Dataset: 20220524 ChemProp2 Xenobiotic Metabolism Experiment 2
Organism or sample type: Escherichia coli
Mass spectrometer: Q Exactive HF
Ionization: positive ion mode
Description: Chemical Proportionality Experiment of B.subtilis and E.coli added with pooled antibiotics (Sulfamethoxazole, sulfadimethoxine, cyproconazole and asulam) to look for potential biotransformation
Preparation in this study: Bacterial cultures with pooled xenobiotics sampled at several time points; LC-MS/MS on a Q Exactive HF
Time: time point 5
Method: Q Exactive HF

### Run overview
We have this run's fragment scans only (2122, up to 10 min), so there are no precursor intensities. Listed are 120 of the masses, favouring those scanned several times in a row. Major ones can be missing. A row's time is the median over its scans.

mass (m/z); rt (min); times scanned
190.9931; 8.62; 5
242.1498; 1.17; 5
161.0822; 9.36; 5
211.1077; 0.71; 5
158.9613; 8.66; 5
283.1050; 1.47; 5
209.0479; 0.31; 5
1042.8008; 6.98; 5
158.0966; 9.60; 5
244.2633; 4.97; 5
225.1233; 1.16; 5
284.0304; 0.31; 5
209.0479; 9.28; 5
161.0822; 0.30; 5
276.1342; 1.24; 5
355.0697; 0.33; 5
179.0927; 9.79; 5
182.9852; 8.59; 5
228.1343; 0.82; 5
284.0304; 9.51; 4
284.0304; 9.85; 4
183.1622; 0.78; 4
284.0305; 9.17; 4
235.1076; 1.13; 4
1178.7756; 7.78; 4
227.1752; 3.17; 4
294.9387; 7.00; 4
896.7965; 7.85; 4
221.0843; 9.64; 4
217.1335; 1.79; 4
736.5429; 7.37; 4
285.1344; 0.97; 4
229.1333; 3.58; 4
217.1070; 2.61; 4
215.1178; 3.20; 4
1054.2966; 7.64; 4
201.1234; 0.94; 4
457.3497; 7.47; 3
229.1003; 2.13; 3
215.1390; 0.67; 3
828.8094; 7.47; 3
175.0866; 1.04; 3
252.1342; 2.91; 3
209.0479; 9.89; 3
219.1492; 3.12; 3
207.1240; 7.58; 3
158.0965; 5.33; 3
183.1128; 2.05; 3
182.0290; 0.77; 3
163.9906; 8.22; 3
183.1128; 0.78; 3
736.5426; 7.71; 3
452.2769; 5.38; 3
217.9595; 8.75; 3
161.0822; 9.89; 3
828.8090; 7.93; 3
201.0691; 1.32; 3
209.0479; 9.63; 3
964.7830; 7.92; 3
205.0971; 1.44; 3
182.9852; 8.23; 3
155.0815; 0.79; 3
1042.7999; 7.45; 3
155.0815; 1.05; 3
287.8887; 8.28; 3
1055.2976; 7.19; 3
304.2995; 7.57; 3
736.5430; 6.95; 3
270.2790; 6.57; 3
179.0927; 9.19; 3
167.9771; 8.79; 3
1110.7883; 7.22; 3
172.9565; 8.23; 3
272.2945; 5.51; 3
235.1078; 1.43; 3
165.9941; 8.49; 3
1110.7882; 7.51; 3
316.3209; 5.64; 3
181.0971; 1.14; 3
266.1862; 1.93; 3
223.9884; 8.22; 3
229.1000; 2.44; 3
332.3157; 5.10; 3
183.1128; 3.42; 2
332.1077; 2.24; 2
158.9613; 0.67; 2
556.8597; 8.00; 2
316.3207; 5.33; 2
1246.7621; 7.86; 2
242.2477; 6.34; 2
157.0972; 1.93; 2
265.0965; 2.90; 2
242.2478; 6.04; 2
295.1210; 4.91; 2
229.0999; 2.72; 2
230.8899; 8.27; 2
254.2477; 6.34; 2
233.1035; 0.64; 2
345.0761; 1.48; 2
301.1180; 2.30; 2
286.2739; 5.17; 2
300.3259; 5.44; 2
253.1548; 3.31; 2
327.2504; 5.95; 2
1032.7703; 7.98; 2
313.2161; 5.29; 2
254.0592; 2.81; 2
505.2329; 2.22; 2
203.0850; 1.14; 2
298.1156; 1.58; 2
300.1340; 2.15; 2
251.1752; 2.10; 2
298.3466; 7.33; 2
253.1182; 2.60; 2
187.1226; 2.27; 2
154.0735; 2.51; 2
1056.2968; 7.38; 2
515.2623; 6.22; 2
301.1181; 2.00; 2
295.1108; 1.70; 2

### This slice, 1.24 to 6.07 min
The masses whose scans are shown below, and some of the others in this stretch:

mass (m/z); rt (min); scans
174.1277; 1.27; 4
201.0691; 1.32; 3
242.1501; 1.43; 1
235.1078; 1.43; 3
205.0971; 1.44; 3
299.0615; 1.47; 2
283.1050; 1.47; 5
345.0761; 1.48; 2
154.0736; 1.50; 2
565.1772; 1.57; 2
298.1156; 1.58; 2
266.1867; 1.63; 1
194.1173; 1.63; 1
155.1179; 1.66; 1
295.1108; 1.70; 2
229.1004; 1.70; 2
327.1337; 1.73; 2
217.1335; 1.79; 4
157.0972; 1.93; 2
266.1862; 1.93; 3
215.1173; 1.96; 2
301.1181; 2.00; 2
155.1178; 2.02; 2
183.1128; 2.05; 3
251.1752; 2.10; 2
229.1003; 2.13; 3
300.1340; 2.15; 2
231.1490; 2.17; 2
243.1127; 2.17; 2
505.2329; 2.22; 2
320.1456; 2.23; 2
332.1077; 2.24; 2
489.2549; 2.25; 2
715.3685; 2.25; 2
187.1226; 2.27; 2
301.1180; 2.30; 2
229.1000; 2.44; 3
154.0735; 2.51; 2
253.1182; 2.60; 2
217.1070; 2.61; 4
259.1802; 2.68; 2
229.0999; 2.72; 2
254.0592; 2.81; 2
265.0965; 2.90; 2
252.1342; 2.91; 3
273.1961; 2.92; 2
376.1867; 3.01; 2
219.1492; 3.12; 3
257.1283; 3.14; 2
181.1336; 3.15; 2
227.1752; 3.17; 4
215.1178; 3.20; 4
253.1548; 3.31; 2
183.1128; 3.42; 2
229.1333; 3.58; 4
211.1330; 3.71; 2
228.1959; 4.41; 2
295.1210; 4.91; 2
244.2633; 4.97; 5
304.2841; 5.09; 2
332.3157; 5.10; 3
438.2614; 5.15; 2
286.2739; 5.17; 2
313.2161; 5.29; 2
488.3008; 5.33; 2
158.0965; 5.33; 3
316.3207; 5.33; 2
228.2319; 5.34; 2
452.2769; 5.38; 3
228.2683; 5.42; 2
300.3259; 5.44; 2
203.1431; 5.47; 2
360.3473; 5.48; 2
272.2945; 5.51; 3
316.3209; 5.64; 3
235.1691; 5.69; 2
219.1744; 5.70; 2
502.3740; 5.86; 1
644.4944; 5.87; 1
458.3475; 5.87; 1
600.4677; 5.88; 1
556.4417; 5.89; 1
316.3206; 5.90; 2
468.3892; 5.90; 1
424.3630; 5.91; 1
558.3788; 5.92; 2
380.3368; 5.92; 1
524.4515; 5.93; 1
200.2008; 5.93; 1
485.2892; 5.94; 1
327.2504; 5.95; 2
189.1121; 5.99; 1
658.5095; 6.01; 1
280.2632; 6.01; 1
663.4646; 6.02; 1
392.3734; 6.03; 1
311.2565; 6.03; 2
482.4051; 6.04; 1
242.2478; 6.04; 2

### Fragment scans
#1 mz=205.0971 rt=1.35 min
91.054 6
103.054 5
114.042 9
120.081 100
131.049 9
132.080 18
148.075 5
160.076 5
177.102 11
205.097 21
Tentatively O=C1CNC(=O)C(Cc2ccccc2)N1 or a related isomer (C11H12N2O2, [M+H]+). Confidence 0.58.
Peak assignments:
91.054 C7H7+
103.054 C8H7+
120.081 C8H10N+ (C3H3NO2 lost)
131.049 C9H7O+ (C2H6N2O lost)
132.080 C9H10N+ (C2H3NO2 lost)
148.075 C9H10NO+ (C2H3NO lost)
160.076 C10H10NO+ (CH3NO lost)
177.102 C10H13N2O+ (CO lost)
205.097 C11H13N2O2+ precursor

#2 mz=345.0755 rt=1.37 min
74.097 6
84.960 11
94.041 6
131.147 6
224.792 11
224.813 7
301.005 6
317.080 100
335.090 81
Tentative composition C21H13O5+. Some main peaks are unassigned, so the spectrum may be mixed.

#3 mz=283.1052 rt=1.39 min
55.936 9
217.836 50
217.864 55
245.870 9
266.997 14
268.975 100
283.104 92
Composition C14H16N2NaO3+; not identified further. This ion alone may not settle the call. Some main peaks are unassigned, so the spectrum may be mixed.

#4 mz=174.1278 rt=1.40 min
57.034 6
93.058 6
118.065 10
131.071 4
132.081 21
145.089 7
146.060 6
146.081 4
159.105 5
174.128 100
[M+H]+ of C12H15N, probably 2,2,4-Trimethyl-1,2-dihydroquinoline, CC1=CC(C)(C)Nc2ccccc21. Confidence 0.75.
Peak assignments:
93.058 C6H7N+•
118.065 C8H8N+ (C4H8 lost)
132.081 C9H10N+ (C3H6 lost)
145.089 C10H11N+•
159.105 C11H13N+•
174.128 C12H16N+ precursor
Structure candidates for C12H15N [M+H]+, most likely first:
2,2,4-Trimethyl-1,2-dihydroquinoline, CC1=CC(C)(C)Nc2ccccc21, p=0.75
not listed, p=0.25

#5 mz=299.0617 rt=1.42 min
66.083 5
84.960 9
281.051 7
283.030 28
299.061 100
Likely metal adduct ion. This scan alone may not settle the call. Confidence 0.73.

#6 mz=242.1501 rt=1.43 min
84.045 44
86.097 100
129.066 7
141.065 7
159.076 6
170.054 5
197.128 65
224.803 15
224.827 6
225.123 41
Tentatively CC(C)CC1NC(=O)C(CCC(N)=O)NC1=O or a related isomer (C11H19N3O3, [M+H]+). Confidence 0.62.
Peak assignments:
84.045 C4H6NO+
86.097 C5H12N+
129.066 C5H9N2O2+
141.065 C6H9N2O2+
159.076 C6H11N2O3+ (C5H9N lost)
197.128 C10H17N2O2+ (CH3NO lost)
225.123 C11H17N2O3+ (NH3 lost)

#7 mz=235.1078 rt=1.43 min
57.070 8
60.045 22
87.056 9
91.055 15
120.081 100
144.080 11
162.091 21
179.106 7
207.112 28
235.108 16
Tentatively CYCLO(-PHE-SER), O=C1NC(Cc2ccccc2)C(=O)NC1CO or a related isomer (C12H14N2O3, [M+H]+). Confidence 0.62.
Peak assignments:
57.070 C4H9+
60.045 C2H6NO+
87.056 C3H7N2O+
91.055 C7H7+
120.081 C8H10N+
144.080 C10H10N+ (C2H5NO3 lost)
162.091 C10H12NO+ (C2H3NO2 lost)
179.106 C11H15O2+ (CN2O lost)
207.112 C11H15N2O2+ (CO lost)
235.108 C12H15N2O3+ precursor

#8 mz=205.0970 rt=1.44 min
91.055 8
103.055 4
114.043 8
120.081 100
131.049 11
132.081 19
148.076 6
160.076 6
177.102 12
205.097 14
Tentatively O=C1CNC(=O)C(Cc2ccccc2)N1 or a related isomer (C11H12N2O2, [M+H]+). Confidence 0.58.
Peak assignments:
91.055 C7H7+
103.055 C8H7+
120.081 C8H10N+ (C3H3NO2 lost)
131.049 C9H7O+ (C2H6N2O lost)
132.081 C9H10N+ (C2H3NO2 lost)
148.076 C9H10NO+ (C2H3NO lost)
160.076 C10H10NO+ (CH3NO lost)
177.102 C10H13N2O+ (CO lost)
205.097 C11H13N2O2+ precursor

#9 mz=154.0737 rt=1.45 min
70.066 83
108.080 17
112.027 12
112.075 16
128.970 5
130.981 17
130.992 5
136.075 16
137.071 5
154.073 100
Neutral losses: C3H6 to 112.027. Small ions: 137.071 C7H9N2O+, 112.075 C6H10NO+, 108.080 C7H10N+. Formula: undetermined. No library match.

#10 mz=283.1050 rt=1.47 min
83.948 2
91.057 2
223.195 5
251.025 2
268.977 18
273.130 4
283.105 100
Composition C14H16N2NaO3+; not identified further. This ion alone may not settle the call.

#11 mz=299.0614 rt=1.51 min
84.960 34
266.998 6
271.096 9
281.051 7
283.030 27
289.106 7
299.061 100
Likely metal adduct ion. This scan alone may not settle the call. Confidence 0.73.

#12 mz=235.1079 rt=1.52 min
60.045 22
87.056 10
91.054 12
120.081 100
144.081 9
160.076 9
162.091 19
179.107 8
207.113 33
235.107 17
Tentatively CYCLO(-PHE-SER), O=C1NC(Cc2ccccc2)C(=O)NC1CO or a related isomer (C12H14N2O3, [M+H]+). Confidence 0.61.
Peak assignments:
60.045 C2H6NO+
87.056 C3H7N2O+
91.054 C7H7+
120.081 C8H10N+
144.081 C10H10N+ (C2H5NO3 lost)
160.076 C10H10NO+ (C2H5NO2 lost)
162.091 C10H12NO+ (C2H3NO2 lost)
179.107 C11H15O2+ (CN2O lost)
207.113 C11H15N2O2+ (CO lost)
235.107 C12H15N2O3+ precursor

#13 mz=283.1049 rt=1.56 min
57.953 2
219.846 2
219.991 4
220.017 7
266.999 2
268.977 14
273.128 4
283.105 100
Composition C14H16N2NaO3+; not identified further. This ion alone may not settle the call.

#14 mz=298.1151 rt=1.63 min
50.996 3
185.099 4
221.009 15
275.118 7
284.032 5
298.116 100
Tentative composition C14H17N3NaO3+. This ion alone may not settle the call.

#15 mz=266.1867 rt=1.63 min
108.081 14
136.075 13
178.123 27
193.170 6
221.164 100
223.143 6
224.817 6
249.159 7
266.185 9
Tentative composition C14H24N3O2+. Confidence 0.82.
Peak assignments:
108.081 C7H10N+
136.075 C8H10NO+
178.123 C11H16NO+ (C3H8N2O lost)
193.170 C12H21N2+ (C2H3NO2 lost)
221.164 C13H21N2O+ (CH3NO lost)
266.185 C14H24N3O2+ precursor

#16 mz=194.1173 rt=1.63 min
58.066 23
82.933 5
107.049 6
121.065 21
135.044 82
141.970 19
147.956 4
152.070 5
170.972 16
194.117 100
[M]+ of C11H16NO2; best candidate, uncertain: (4-carboxyphenyl)methyl-trimethylazanium, C[N+](C)(C)Cc1ccc(C(=O)O)cc1. Confidence 0.54.
Peak assignments:
58.066 C3H8N+
107.049 C7H7O+ (C4H9NO lost)
121.065 C8H9O+ (C3H7NO lost)
135.044 C8H7O2+ (C3H9N lost)
152.070 C8H10NO2+ (C3H6 lost)
194.117 C11H16NO2+ precursor
Structure candidates for C11H16NO2 [M]+, most likely first:
(4-carboxyphenyl)methyl-trimethylazanium, C[N+](C)(C)Cc1ccc(C(=O)O)cc1, p=0.54
(3-carboxyphenyl)methyl-trimethylazanium, C[N+](C)(C)Cc1cccc(C(=O)O)c1, p=0.06
not listed, p=0.40

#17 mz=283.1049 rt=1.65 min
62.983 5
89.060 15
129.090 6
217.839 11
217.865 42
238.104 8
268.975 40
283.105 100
Composition C14H16N2NaO3+; not identified further. This ion alone may not settle the call.

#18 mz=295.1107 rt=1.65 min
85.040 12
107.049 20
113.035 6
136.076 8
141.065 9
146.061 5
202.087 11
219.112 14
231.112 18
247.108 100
[M+H]+ of C14H18N2O3S; probably CSCCC1NC(=O)C(Cc2ccc(O)cc2)NC1=O or a near isomer. Confidence 0.76. Class: Carboxylic acids and derivatives.
Peak assignments:
85.040 C3H5N2O+
107.049 C7H7O+
113.035 C4H5N2O2+
136.076 C8H10NO+
141.065 C6H9N2O2+
146.061 C9H8NO+
202.087 C12H12NO2+ (C2H7NOS lost)
219.112 C12H15N2O2+ (C2H4OS lost)
231.112 C13H15N2O2+ (CH4OS lost)
247.108 C13H15N2O3+ (CH4S lost)

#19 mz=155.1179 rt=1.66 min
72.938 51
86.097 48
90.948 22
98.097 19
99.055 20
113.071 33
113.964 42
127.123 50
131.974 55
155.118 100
Composition C8H15N2O+; not identified further. This scan alone may not settle the call.

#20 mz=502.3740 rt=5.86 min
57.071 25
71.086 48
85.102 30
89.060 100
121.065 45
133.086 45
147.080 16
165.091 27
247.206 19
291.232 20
C27H52NO7+; most likely C27H48O7 as [M+NH4]+. No structure assigned. Confidence 0.96.
Peak assignments:
57.071 C4H9+
71.086 C5H11+
85.102 C6H13+
121.065 C8H9O+
147.080 C10H11O+
165.091 C10H13O2+
247.206 C17H27O+
Structure candidates for C27H48O7 [M+NH4]+, most likely first:
CCCCCCC(C)(C)c1ccc(OCCOCCOCCOCCOCCOCCO)cc1, p=0.21
CCCCCCCCCc1ccc(OCCOCCOCCOCCOCCOCCO)cc1, p=0.14
not listed, p=0.65

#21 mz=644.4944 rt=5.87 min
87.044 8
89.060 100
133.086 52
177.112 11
C32H70NO11+; most likely C32H66O11 as [M+NH4]+. No structure assigned. Confidence 0.88.
Peak assignments:
87.044 C4H7O2+
89.060 C4H9O2+
133.086 C6H13O3+
177.112 C8H17O4+
Structure candidates for C32H66O11 [M+NH4]+, most likely first:
CCCCCCCCCCCCOCCOCCOCCOCCOCCOCCOCCOCCOCCOCCO, p=0.37
CC(C)CC(C)CC(CC(C)C)OCCOCCOCCOCCOCCOCCOCCOCCOCCOCCO, p=0.06
CCCCCCCCCCC(C)OCCOCCOCCOCCOCCOCCOCCOCCOCCOCCO (in silico), p=0.04
not listed, p=0.53

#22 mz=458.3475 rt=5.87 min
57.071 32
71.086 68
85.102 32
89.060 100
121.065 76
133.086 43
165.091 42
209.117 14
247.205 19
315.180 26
Tentatively CCCCCCCCCc1ccc(OCCOCCOCCOCCOCCO)cc1 or a related isomer (C25H44O6, [M+NH4]+). Confidence 0.51.
Peak assignments:
57.071 C4H9+
71.086 C5H11+
85.102 C6H13+
121.065 C8H9O+
165.091 C10H13O2+
209.117 C12H17O3+
247.205 C17H27O+
315.180 C16H27O6+
Structure candidates for C25H44O6 [M+NH4]+, most likely first:
CCCCCCCCCc1ccc(OCCOCCOCCOCCOCCO)cc1, p=0.17
CCCCCCC(C)(C)c1ccc(OCCOCCOCCOCCOCCO)cc1, p=0.13
not listed, p=0.70

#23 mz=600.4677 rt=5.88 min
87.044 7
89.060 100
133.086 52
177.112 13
[M+NH4]+ of C30H62O10; probably Polidocanol, CCCCCCCCCCCCOCCOCCOCCOCCOCCOCCOCCOCCOCCO or a near isomer. Confidence 0.85.
Peak assignments:
87.044 C4H7O2+
89.060 C4H9O2+
133.086 C6H13O3+
177.112 C8H17O4+

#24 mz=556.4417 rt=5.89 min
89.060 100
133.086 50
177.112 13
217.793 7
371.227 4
[M+NH4]+ of C28H58O9; probably Octaethylene glycol monododecyl ether, CCCCCCCCCCCCOCCOCCOCCOCCOCCOCCOCCOCCO or a near isomer. Confidence 0.73. Class: Organooxygen compounds.
Peak assignments:
89.060 C4H9O2+
133.086 C6H13O3+
177.112 C8H17O4+

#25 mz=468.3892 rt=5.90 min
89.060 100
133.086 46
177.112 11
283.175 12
C24H54NO7+; most likely C24H50O7 as [M+NH4]+. No structure assigned. Confidence 0.89.
Peak assignments:
283.175 C12H27O7+
Structure candidates for C24H50O7 [M+NH4]+, most likely first:
Hexaethylene glycol monododecyl ether, CCCCCCCCCCCCOCCOCCOCCOCCOCCOCCO, p=0.15
CCCCCCCCCCC(C)OCCOCCOCCOCCOCCOCCO (in silico), p=0.05
CCCCCCCC(CCCC)OCCOCCOCCOCCOCCOCCO, p=0.04
not listed, p=0.76

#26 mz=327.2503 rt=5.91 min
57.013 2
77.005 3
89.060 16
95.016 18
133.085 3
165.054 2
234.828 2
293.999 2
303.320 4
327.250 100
Tentative composition C17H36NaO4+. This ion alone may not settle the call.

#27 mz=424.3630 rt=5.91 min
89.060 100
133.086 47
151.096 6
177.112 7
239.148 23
[M+NH4]+ of C22H46O6; probably Laureth-5, CCCCCCCCCCCCOCCOCCOCCOCCOCCO or a near isomer. Confidence 0.78.
Peak assignments:
151.096 C6H15O4+
239.148 C10H23O6+
Structure candidates for C22H46O6 [M+NH4]+, most likely first:
Laureth-5, CCCCCCCCCCCCOCCOCCOCCOCCOCCO, p=0.49
CCCCCCCCCCC(C)OCCOCCOCCOCCOCCO, p=0.17
CCCCCCCCCC(CC)OCCOCCOCCOCCOCCO, p=0.09
CCCCCCCC(CCCC)OCCOCCOCCOCCOCCO, p=0.04
not listed, p=0.21

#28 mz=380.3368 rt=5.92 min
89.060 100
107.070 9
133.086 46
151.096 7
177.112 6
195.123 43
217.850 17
Tentatively 3,6,9,12-Tetraoxatetracosan-1-ol, CCCCCCCCCCCCOCCOCCOCCOCCO or a related isomer (C20H42O5, [M+NH4]+). Confidence 0.68.
Peak assignments:
107.070 C4H11O3+
151.096 C6H15O4+
195.123 C8H19O5+

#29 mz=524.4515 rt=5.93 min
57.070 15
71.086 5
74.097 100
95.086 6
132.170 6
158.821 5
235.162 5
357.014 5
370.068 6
Small ions: 95.086 C7H11+, 74.097 C4H12N+, 57.070 C4H9+. Formula: undetermined. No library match.

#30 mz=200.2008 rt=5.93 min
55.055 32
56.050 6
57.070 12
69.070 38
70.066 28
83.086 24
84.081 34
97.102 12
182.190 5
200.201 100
C12H26NO+; most likely C12H25NO as [M+H]+. No structure assigned. Confidence 0.87.
Peak assignments:
55.055 C4H7+
56.050 C3H6N+
57.070 C4H9+
69.070 C5H9+
70.066 C4H8N+
83.086 C6H11+
84.081 C5H10N+
97.102 C7H13+
182.190 C12H24N+ (H2O lost)
200.201 C12H26NO+ precursor

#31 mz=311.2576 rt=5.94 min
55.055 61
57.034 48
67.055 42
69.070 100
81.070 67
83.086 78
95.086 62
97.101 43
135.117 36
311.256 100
C19H35O3+; most likely C19H36O4 as [M+H-H2O]+. No structure assigned. Confidence 0.89.
Peak assignments:
55.055 C4H7+
57.034 C3H5O+
67.055 C5H7+
69.070 C5H9+
81.070 C6H9+
83.086 C6H11+
95.086 C7H11+
97.101 C7H13+
135.117 C10H15+
311.256 C19H35O3+ precursor

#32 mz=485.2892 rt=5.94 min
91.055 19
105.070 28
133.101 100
[M+H]+ of C29H40O6, probably CCCc1ccc(C2OC(C(O)CO)C3OC(c4ccc(CCC)cc4)OC(CCC)C3O2)cc1. Confidence 0.87.
Peak assignments:
91.055 C7H7+ benzyl/tropylium
105.070 C8H9+
133.101 C10H13+
Structure candidates for C29H40O6 [M+H]+, most likely first:
CCCc1ccc(C2OC(C(O)CO)C3OC(c4ccc(CCC)cc4)OC(CCC)C3O2)cc1, p=0.87
not listed, p=0.13

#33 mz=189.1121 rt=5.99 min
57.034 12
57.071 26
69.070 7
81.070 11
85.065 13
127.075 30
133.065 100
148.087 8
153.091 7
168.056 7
Composition C9H17O4+; not identified further.

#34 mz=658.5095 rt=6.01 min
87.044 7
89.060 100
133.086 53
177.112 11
C33H72NO11+; most likely C33H68O11 as [M+NH4]+. No structure assigned. Confidence 0.78. Class: Organooxygen compounds.
Peak assignments:
87.044 C4H7O2+
89.060 C4H9O2+
133.086 C6H13O3+
177.112 C8H17O4+
Structure candidates for C33H68O11 [M+NH4]+, most likely first:
C13-Alcohol-10-ethoxylate, CCCCCCCCCCCCCOCCOCCOCCOCCOCCOCCOCCOCCOCCOCCO, p=0.23
CCCCCCCCCCCC(C)OCCOCCOCCOCCOCCOCCOCCOCCOCCOCCO, p=0.20
CC(C)CCCCCCCCCCOCCOCCOCCOCCOCCOCCOCCOCCOCCOCCO, p=0.05
not listed, p=0.52

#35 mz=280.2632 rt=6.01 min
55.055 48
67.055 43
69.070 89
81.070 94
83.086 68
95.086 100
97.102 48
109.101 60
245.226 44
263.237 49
Tentatively the lipid FA 18:2 amide (C18H33NO, [M+H]+). Confidence 0.66.
Peak assignments:
55.055 C4H7+
67.055 C5H7+
69.070 C5H9+
81.070 C6H9+
83.086 C6H11+
95.086 C7H11+
97.102 C7H13+
109.101 C8H13+
245.226 C18H29+ (H2O + NH3 lost)
263.237 C18H31O+ (NH3 lost)

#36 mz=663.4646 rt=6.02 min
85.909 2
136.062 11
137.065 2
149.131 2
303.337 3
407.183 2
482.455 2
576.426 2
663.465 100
Appears at about the same time as scan 34, and together they fit one molecule, C33H68O11, as [M+NH4]+ there and [M+Na]+ here. The ion is then C33H68NaO11+.

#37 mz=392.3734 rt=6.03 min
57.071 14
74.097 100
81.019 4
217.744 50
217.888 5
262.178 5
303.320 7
Tentative composition C22H50NO4+. Confidence 0.87. Class: Organooxygen compounds. This scan alone may not settle the call.
Peak assignments:
57.071 C4H9+

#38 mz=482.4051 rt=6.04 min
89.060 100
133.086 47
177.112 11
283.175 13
C25H56NO7+; most likely C25H52O7 as [M+NH4]+. No structure assigned. Confidence 0.89. Class: Organooxygen compounds.
Peak assignments:
283.175 C12H27O7+
Structure candidates for C25H52O7 [M+NH4]+, most likely first:
CCCCCCCCCCCCCOCCOCCOCCOCCOCCOCCO, p=0.27
CCCCCCCCCCCC(C)OCCOCCOCCOCCOCCOCCO (in silico), p=0.08
not listed, p=0.65

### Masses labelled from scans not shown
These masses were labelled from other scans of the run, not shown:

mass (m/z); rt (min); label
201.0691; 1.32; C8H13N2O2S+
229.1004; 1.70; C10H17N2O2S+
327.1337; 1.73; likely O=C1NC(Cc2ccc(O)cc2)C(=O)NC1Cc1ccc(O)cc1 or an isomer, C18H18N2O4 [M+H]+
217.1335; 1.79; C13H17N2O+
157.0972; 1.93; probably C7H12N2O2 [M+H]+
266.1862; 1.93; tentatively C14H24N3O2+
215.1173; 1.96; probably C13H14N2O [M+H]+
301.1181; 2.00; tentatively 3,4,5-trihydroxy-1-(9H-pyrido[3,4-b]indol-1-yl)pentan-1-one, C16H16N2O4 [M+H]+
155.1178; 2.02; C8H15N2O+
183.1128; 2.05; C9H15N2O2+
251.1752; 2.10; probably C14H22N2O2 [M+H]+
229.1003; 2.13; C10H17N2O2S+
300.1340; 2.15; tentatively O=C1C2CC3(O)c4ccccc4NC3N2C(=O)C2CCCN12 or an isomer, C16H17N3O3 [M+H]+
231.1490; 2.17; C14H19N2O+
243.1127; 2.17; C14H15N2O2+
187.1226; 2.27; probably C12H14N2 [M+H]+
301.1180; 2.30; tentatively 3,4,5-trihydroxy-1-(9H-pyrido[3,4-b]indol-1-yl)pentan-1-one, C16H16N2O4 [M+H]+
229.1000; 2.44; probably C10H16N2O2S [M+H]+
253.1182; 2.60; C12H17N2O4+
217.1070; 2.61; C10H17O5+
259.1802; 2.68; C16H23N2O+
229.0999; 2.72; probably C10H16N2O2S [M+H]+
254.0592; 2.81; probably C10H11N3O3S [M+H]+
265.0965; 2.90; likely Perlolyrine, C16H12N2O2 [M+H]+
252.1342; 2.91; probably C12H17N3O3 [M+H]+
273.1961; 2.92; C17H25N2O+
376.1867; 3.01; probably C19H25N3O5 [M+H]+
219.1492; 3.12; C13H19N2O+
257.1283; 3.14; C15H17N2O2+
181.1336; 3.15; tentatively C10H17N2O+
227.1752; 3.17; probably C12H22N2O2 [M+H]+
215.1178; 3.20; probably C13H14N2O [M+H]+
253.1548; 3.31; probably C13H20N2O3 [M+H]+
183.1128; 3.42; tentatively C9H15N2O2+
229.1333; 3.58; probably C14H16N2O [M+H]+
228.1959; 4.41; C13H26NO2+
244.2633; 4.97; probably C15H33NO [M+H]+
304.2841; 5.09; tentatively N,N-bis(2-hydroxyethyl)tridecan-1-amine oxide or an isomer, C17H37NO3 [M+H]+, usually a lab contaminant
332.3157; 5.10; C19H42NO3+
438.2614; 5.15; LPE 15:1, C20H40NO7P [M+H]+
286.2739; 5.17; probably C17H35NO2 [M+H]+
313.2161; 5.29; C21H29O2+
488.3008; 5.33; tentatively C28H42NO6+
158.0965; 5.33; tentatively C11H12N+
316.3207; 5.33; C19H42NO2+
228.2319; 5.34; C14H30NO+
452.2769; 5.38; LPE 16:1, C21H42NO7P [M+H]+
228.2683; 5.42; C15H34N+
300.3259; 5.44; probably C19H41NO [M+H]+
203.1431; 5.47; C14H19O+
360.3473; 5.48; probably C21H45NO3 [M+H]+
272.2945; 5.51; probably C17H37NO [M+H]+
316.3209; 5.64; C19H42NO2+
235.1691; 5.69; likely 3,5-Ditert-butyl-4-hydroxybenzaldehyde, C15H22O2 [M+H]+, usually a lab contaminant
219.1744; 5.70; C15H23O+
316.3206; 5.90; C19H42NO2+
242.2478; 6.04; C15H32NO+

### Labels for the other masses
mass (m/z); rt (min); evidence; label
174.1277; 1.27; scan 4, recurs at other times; likely 2,2,4-Trimethyl-1,2-dihydroquinoline, C12H15N [M+H]+, usually a lab contaminant (perhaps background, or a peak's tail)
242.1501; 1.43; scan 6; tentatively CC(C)CC1NC(=O)C(CCC(N)=O)NC1=O or an isomer, C11H19N3O3 [M+H]+
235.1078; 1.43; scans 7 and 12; tentatively CYCLO(-PHE-SER) or an isomer, C12H14N2O3 [M+H]+
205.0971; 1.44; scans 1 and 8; tentatively O=C1CNC(=O)C(Cc2ccccc2)N1 or an isomer, C11H12N2O2 [M+H]+
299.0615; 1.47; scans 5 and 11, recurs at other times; probably a metal adduct ion (perhaps background, or a peak's tail)
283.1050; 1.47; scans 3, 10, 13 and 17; probably C14H16N2NaO3+ (the spectrum may be mixed)
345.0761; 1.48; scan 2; tentatively C21H13O5+ (the spectrum may be mixed)
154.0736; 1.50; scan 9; unknown
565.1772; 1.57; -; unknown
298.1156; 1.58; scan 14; tentatively C14H17N3NaO3+
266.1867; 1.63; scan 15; tentatively C14H24N3O2+
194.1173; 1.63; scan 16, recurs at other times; tentatively (4-carboxyphenyl)methyl-trimethylazanium, C11H16NO2 [M]+, usually a lab contaminant (perhaps background, or a peak's tail)
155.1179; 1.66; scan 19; probably C8H15N2O+
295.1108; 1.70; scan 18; likely CSCCC1NC(=O)C(Cc2ccc(O)cc2)NC1=O or an isomer, C14H18N2O3S [M+H]+
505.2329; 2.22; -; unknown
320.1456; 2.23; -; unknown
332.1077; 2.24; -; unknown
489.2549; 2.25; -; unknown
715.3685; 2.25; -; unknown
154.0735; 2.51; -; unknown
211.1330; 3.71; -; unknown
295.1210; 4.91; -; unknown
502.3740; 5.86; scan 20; probably C27H48O7 [M+NH4]+, in a PEG-type series, so probably a contaminant
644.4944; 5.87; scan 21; probably C32H66O11 [M+NH4]+, in a PEG-type series, so probably a contaminant
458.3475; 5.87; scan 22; tentatively CCCCCCCCCc1ccc(OCCOCCOCCOCCOCCO)cc1 or an isomer, C25H44O6 [M+NH4]+, usually a lab contaminant
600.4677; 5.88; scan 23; likely Polidocanol or an isomer, C30H62O10 [M+NH4]+, usually a lab contaminant
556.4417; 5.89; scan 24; likely Octaethylene glycol monododecyl ether or an isomer, C28H58O9 [M+NH4]+, usually a lab contaminant
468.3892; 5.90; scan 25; probably C24H50O7 [M+NH4]+, in a PEG-type series, so probably a contaminant
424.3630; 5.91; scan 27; likely Laureth-5 or an isomer, C22H46O6 [M+NH4]+, usually a lab contaminant
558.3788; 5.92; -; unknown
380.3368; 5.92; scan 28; tentatively 3,6,9,12-Tetraoxatetracosan-1-ol or an isomer, C20H42O5 [M+NH4]+, usually a lab contaminant
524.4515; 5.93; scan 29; unknown
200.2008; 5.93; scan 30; probably C12H25NO [M+H]+
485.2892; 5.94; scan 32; likely CCCc1ccc(C2OC(C(O)CO)C3OC(c4ccc(CCC)cc4)OC(CCC)C3O2)cc1, C29H40O6 [M+H]+
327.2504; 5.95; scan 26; tentatively C17H36NaO4+
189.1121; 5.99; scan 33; probably C9H17O4+
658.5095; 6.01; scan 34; probably C33H68O11 [M+NH4]+
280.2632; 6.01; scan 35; tentatively FA 18:2 amide, C18H33NO [M+H]+
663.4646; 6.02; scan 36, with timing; probably [M+Na]+ of the molecule that gives 658.5095 (C33H68O11)
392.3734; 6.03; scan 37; tentatively C22H50NO4+
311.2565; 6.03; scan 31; probably C19H36O4 [M+H-H2O]+
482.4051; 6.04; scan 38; probably C25H52O7 [M+NH4]+, in a PEG-type series, so probably a contaminant

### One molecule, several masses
- At 6.01 min, 2 masses probably come from one molecule, C33H68O11: 658.5095 [M+NH4]+ and 663.4646 [M+Na]+.